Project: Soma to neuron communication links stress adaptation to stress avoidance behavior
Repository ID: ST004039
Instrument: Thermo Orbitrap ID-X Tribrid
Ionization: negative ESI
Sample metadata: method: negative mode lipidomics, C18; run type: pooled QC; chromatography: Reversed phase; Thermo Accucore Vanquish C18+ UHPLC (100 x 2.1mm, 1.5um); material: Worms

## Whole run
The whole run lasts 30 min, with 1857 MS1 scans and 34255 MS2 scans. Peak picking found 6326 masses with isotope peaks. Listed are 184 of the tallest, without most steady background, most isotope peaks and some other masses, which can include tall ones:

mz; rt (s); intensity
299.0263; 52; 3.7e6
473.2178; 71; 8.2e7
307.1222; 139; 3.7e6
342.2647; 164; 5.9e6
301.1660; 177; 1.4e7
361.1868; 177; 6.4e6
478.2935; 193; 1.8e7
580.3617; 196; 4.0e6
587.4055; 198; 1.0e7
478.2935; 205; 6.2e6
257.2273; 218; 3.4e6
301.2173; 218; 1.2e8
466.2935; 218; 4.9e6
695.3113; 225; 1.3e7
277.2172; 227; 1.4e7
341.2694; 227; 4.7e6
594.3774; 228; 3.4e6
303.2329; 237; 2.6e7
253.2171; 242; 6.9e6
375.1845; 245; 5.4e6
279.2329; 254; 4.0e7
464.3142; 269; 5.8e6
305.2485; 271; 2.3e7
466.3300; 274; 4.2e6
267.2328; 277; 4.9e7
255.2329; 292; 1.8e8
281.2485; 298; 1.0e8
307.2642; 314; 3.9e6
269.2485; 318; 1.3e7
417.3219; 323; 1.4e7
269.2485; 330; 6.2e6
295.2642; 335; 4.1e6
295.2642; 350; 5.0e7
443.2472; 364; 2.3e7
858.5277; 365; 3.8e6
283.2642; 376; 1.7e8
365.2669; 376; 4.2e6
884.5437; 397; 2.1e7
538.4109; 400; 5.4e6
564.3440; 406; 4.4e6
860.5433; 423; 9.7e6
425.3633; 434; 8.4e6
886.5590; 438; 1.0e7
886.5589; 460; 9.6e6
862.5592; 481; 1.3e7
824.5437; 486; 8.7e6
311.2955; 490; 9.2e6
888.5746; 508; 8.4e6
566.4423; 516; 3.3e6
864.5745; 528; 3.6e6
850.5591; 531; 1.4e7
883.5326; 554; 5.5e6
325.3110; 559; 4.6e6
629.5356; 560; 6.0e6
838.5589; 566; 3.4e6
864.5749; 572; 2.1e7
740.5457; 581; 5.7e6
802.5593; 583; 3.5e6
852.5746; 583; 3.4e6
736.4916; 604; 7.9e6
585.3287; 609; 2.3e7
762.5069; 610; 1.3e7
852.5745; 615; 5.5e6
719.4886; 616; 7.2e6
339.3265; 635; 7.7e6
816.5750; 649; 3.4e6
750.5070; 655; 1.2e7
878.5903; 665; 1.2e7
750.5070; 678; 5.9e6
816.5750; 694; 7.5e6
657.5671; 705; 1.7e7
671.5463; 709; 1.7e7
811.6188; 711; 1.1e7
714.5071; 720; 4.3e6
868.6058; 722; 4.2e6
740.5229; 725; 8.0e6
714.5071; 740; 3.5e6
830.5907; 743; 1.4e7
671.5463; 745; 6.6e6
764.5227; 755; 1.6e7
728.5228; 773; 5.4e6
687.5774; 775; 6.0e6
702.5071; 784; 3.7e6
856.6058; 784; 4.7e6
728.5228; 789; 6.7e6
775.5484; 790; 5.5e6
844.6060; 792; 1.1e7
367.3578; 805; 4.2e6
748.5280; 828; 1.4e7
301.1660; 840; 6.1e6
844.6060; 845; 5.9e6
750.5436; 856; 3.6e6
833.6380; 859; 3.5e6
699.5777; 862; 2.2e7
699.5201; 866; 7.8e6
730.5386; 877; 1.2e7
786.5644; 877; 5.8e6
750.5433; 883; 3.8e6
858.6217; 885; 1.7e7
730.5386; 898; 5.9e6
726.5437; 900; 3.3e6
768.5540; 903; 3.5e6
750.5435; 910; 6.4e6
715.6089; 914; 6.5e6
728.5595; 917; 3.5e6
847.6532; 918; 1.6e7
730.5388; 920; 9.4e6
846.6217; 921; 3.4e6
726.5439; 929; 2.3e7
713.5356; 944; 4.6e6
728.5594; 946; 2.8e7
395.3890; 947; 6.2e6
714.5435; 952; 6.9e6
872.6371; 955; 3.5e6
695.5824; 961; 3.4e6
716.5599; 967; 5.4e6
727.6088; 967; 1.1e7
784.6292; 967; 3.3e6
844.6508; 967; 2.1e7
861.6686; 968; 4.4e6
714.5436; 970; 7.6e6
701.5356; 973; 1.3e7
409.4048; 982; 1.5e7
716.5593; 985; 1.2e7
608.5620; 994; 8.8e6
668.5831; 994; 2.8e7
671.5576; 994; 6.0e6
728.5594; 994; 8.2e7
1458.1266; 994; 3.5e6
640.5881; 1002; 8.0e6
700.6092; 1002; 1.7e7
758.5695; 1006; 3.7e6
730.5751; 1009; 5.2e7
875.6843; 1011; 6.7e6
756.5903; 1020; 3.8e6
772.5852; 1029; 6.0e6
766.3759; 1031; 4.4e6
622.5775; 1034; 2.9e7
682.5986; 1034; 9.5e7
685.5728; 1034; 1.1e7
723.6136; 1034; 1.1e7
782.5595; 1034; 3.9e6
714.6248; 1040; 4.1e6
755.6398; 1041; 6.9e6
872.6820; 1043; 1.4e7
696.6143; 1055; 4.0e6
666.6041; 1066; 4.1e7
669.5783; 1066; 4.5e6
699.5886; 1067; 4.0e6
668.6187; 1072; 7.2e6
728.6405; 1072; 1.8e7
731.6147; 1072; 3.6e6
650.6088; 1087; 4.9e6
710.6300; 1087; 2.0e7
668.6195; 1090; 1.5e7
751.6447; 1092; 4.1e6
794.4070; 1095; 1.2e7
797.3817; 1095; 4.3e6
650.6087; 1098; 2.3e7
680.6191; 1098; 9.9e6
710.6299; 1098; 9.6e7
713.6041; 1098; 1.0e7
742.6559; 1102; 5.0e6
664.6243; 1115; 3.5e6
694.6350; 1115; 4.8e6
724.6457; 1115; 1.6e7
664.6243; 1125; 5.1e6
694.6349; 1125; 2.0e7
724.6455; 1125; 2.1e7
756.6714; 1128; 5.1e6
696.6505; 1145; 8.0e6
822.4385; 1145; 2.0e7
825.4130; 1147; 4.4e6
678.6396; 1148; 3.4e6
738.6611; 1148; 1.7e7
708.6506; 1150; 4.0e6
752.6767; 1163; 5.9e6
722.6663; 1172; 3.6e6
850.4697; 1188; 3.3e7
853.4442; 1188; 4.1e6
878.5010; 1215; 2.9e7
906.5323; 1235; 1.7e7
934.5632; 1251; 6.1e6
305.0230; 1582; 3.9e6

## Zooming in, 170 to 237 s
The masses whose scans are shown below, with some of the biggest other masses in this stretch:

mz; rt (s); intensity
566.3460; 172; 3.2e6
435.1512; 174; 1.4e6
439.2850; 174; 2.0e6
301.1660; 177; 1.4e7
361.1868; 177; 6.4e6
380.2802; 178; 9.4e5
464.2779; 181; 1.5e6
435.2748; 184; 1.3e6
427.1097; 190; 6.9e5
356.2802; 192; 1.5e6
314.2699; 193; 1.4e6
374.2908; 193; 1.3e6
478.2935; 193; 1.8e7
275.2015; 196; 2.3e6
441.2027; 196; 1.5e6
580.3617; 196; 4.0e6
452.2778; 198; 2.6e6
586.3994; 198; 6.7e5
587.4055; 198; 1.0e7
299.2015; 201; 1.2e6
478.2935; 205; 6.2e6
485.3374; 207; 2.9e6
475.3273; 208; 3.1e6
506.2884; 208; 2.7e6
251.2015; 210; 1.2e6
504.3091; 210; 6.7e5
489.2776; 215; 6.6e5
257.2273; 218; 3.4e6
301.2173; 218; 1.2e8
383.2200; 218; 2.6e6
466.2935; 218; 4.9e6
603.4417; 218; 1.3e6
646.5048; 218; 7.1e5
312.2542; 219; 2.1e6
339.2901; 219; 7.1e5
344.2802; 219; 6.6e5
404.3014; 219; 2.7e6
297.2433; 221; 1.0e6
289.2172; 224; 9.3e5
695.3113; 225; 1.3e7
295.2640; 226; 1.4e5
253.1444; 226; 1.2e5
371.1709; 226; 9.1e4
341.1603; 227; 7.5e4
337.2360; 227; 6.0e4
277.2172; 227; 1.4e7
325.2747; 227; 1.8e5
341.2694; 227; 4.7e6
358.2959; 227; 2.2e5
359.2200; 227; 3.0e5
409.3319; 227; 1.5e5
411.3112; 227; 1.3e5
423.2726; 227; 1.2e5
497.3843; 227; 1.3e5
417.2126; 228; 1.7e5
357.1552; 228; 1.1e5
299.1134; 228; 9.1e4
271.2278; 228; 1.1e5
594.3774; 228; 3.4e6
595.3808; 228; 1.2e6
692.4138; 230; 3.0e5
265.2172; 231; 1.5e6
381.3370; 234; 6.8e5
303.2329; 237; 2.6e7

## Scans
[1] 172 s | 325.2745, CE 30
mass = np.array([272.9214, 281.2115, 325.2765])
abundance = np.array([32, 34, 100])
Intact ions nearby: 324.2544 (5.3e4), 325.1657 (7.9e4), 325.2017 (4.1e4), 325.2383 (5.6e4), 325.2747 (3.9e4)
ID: Tentative composition C20H37O3-. A better scan would help confirm this. Estimated probability 0.89. The spectrum may be mixed.
Peaks:
  325.2765 C20H37O3- (precursor)
  281.2115 C17H29O3- (loss of C3H8)

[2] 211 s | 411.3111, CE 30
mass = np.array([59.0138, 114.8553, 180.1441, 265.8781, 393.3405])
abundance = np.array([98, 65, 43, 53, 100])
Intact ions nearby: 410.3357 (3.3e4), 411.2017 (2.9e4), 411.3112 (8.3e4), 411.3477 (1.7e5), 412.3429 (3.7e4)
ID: Tentative composition C24H43O5-. A better scan would help confirm this. The spectrum may be mixed.

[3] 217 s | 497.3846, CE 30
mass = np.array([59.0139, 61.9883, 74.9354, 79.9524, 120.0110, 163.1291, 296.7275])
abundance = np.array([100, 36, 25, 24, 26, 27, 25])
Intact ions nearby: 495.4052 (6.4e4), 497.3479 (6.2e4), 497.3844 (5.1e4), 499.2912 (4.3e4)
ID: Tentative composition C29H53O6-. This ion alone may not settle the call. The spectrum may be mixed.

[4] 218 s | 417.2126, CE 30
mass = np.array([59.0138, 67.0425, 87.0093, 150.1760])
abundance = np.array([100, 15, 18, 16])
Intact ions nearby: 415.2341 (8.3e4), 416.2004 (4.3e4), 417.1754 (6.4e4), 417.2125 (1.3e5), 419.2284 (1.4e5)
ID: Tentative composition C20H33O9-. Estimated probability 0.72.
Peaks:
  87.0093 C3H3O3-
  59.0138 C2H3O2-

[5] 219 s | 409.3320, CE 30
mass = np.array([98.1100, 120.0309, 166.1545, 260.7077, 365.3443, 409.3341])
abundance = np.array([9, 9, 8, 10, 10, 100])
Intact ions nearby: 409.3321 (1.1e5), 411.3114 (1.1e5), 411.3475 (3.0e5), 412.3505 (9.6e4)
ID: Tentative composition C25H45O4-.

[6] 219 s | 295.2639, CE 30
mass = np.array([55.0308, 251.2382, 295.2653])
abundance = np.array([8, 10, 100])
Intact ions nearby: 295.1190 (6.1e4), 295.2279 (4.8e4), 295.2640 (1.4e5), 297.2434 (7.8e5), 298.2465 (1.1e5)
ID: Tentative composition C19H35O2-. A better scan would help confirm this. Estimated probability 0.84.
Peaks:
  295.2653 C19H35O2- (precursor)
  251.2382 C17H31O- (loss of C2H4O)

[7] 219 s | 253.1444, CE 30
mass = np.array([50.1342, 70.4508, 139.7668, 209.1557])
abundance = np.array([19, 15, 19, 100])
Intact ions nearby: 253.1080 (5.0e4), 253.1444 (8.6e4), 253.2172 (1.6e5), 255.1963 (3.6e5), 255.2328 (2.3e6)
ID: Likely formula C14H22O4 ([M-H]-, ion C14H21O4-). A better scan would help confirm this. Estimated probability 0.89. The spectrum may be mixed.
Peaks:
  209.1557 C13H21O2- (loss of CO2)
Chance of each structure for C14H22O4 [M-H]-:
  C=C1C(=O)OC(CCCCCCCC)C1C(=O)O (0.21)
  4-methyl-2-octyl-5-oxo-2H-furan-3-carboxylic acid, CCCCCCCCC1OC(=O)C(C)=C1C(=O)O (0.03)
  none of these (0.76)

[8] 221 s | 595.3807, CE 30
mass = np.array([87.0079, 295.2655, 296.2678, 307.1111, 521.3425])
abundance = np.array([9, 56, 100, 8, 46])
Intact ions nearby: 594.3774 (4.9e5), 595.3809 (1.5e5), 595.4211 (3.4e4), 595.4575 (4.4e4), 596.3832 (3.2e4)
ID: Composition C29H57NO9P-; not identified further. What was isolated is the M+1 isotope of that ion.

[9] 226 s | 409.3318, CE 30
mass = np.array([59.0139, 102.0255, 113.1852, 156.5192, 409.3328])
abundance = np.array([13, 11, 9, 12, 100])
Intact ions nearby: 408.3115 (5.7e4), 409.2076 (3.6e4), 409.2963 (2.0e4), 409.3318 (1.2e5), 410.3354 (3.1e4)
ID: Tentative composition C25H45O4-. A better scan would help confirm this.

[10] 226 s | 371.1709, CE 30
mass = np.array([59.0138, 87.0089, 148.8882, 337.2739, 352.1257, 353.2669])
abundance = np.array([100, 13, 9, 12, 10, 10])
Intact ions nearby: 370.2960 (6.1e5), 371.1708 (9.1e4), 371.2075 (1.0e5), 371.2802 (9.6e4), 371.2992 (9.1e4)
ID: Tentative composition C18H27O8-. Estimated probability 0.80. The spectrum may be mixed.
Peaks:
  87.0089 C3H3O3-
  59.0138 C2H3O2-

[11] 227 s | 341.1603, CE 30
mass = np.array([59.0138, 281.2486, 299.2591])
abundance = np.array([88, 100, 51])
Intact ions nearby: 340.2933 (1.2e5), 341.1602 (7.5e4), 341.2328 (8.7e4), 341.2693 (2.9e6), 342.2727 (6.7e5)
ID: Composition C17H25O7-; not identified further. A better scan would help confirm this. Some main peaks are unassigned, so the spectrum may be mixed. The spectrum may be mixed.

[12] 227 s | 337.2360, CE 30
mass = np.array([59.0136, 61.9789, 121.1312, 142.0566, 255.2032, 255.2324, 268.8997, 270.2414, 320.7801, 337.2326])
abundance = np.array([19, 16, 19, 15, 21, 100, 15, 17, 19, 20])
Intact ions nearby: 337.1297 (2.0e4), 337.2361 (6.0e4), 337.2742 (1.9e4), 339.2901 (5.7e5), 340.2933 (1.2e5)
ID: Tentative composition C18H34NaO4-. This ion alone may not settle the call.

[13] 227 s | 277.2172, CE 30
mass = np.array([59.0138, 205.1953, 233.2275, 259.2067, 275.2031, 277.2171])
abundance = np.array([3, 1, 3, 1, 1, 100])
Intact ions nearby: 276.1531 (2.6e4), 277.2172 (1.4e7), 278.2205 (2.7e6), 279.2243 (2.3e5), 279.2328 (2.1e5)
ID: Composition C18H29O2-; not identified further. Estimated probability 1.00.
Peaks:
  277.2171 C18H29O2- (precursor)
  259.2067 C18H27O- (loss of H2O)
  233.2275 C17H29- (loss of CO2)
  205.1953 C15H25- (loss of C3H4O2)
  59.0138 C2H3O2-

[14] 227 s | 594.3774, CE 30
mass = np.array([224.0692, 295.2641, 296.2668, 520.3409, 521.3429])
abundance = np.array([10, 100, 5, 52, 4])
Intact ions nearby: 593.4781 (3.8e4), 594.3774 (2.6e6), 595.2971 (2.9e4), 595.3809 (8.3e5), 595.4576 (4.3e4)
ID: A weak lead: LPC 19:1, C27H54NO7P, [M+CH3COO]-. Estimated probability 0.59.
Peaks:
  520.3409 C26H51NO7P- (loss of C3H6O2)
  295.2641 C19H35O2-
  224.0692 C7H15NO5P-

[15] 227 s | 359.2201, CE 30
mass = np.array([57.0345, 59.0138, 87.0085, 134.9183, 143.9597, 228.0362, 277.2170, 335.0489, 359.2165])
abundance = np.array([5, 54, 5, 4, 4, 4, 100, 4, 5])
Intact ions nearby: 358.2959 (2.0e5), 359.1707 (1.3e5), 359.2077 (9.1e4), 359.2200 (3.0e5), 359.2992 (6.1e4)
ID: Tentative composition C20H32NaO4-. This ion alone may not settle the call. Estimated probability 0.71. The spectrum may be mixed.
Peaks:
  359.2165 C20H32NaO4- (precursor)
  277.2170 C18H29O2- (loss of C2H3NaO2)
  87.0085 C3H3O3-
  59.0138 C2H3O2-
  57.0345 C3H5O-

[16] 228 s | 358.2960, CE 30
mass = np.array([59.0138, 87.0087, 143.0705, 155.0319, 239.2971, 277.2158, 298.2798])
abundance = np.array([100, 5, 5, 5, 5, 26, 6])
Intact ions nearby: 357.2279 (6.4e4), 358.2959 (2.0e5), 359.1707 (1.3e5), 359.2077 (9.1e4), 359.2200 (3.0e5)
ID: Composition C20H40NO4-; not identified further. A better scan would help confirm this. Estimated probability 0.96.
Peaks:
  143.0705 C7H11O3-
  87.0087 C3H3O3-
  59.0138 C2H3O2-

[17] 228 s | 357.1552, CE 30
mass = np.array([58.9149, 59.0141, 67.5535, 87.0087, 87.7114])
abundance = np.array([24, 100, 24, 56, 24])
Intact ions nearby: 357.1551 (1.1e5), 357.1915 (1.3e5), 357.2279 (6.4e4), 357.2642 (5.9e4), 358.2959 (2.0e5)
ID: Composition C17H25O8-; not identified further. Estimated probability 0.91. The spectrum may be mixed.
Peaks:
  87.0087 C3H3O3-
  59.0141 C2H3O2-

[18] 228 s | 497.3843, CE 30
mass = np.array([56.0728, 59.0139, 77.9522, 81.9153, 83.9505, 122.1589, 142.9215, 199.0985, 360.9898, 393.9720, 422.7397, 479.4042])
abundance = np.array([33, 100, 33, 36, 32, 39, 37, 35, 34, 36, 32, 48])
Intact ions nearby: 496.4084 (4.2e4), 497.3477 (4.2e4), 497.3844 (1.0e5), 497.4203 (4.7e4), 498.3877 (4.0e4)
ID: Tentative composition C29H53O6-. This ion alone may not settle the call. Some main peaks are unassigned, so the spectrum may be mixed. The spectrum may be mixed.

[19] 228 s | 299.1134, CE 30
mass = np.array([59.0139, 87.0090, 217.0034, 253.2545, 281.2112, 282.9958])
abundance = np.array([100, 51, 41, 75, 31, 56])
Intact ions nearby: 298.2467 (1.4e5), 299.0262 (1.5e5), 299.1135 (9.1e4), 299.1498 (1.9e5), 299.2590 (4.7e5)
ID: Tentative composition C14H19O7-. A better scan would help confirm this. The spectrum may be mixed.

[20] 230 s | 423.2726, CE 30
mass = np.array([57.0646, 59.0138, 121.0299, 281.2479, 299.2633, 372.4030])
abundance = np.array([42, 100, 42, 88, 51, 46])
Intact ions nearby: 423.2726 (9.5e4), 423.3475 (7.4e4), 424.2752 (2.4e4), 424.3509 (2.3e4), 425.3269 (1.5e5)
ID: Composition C22H40NaO6-; not identified further. This ion alone may not settle the call. Estimated probability 0.96.
Peaks:
  281.2479 C18H33O2- (loss of C4H7NaO4)
  121.0299 C7H5O2-
  59.0138 C2H3O2-

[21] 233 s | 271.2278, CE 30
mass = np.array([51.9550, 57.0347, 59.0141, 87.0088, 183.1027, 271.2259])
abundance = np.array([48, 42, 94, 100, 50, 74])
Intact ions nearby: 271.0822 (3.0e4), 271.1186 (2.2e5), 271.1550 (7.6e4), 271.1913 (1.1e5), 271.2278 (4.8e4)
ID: Composition C16H31O3-; not identified further. A better scan would help confirm this. Estimated probability 0.90. The spectrum may be mixed.
Peaks:
  271.2259 C16H31O3- (precursor)
  87.0088 C3H3O3- (loss of C13H28)
  59.0141 C2H3O2-
  57.0347 C3H5O-

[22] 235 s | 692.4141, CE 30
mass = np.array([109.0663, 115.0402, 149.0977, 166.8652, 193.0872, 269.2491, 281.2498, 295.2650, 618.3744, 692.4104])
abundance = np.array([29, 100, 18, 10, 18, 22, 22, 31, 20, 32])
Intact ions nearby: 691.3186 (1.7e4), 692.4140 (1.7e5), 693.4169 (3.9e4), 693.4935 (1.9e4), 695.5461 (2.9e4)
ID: No annotation.

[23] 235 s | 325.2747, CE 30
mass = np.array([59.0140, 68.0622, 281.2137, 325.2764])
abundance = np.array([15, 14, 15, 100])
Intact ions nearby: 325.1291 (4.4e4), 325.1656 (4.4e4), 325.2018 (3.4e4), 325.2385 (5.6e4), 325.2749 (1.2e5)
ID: Tentative composition C20H37O3-. A better scan would help confirm this. Estimated probability 0.75. The spectrum may be mixed.
Peaks:
  325.2764 C20H37O3- (precursor)
  59.0140 C2H3O2-

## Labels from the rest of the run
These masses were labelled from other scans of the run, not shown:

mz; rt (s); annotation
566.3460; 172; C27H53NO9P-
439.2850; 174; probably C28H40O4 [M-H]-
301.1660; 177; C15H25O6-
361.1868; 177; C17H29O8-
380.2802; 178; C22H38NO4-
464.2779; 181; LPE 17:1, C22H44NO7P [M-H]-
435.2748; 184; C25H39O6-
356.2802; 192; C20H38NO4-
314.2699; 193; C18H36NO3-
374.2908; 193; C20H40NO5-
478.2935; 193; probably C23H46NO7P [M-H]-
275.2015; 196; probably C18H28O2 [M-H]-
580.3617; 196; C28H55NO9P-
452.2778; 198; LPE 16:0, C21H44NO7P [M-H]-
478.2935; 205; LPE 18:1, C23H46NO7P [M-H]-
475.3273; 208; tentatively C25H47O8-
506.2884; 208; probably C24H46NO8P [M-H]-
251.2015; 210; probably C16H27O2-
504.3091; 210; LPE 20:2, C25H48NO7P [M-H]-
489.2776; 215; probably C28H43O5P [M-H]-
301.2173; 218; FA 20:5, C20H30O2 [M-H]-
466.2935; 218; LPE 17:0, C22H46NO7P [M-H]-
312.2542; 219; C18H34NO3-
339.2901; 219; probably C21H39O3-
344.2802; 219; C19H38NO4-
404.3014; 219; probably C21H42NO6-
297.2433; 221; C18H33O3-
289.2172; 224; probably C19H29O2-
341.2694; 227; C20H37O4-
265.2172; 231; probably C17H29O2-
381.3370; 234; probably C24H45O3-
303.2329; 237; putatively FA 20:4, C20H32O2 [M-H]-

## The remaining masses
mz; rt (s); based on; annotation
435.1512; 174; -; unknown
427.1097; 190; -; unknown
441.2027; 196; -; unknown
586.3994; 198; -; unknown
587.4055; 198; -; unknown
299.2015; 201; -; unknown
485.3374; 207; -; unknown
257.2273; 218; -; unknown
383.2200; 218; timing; probably [M-H+CH3COONa]- of the molecule that gives 301.2173 (FA 20:5)
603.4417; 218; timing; probably [2M-H]- of the molecule that gives 301.2173 (FA 20:5)
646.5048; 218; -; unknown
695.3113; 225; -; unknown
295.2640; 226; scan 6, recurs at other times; tentatively C19H35O2- (perhaps background, or a peak's tail)
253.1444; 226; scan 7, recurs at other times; probably C14H22O4 [M-H]- (the spectrum may be mixed) (perhaps background, or a peak's tail)
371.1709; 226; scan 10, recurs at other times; tentatively C18H27O8- (the spectrum may be mixed) (perhaps background, or a peak's tail)
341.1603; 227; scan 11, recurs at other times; probably C17H25O7- (the spectrum may be mixed) (perhaps background, or a peak's tail)
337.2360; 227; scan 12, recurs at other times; tentatively C18H34NaO4- (perhaps background, or a peak's tail)
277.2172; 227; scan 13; C18H29O2-
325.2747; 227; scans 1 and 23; tentatively C20H37O3- (the spectrum may be mixed)
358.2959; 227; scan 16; probably C20H40NO4-
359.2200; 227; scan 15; tentatively C20H32NaO4- (the spectrum may be mixed)
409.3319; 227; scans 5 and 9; tentatively C25H45O4-
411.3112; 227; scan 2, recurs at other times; tentatively C24H43O5- (the spectrum may be mixed) (perhaps background, or a peak's tail)
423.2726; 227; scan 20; probably C22H40NaO6-
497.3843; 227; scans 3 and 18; tentatively C29H53O6- (the spectrum may be mixed)
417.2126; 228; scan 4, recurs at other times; tentatively C20H33O9- (perhaps background, or a peak's tail)
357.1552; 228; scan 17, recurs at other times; C17H25O8- (the spectrum may be mixed) (perhaps background, or a peak's tail)
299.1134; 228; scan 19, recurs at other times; tentatively C14H19O7- (the spectrum may be mixed) (perhaps background, or a peak's tail)
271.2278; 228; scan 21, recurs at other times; probably C16H31O3- (the spectrum may be mixed) (perhaps background, or a peak's tail)
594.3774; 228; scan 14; tentatively LPC 19:1, C27H54NO7P [M+CH3COO]-
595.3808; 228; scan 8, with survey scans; probably an isotope peak of 594.3774
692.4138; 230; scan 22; unknown

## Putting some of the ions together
- At 218 s, 3 masses probably come from one molecule, FA 20:5 (C20H30O2): 301.2173 [M-H]-, 383.2200 [M-H+CH3COONa]- and 603.4417 [2M-H]-.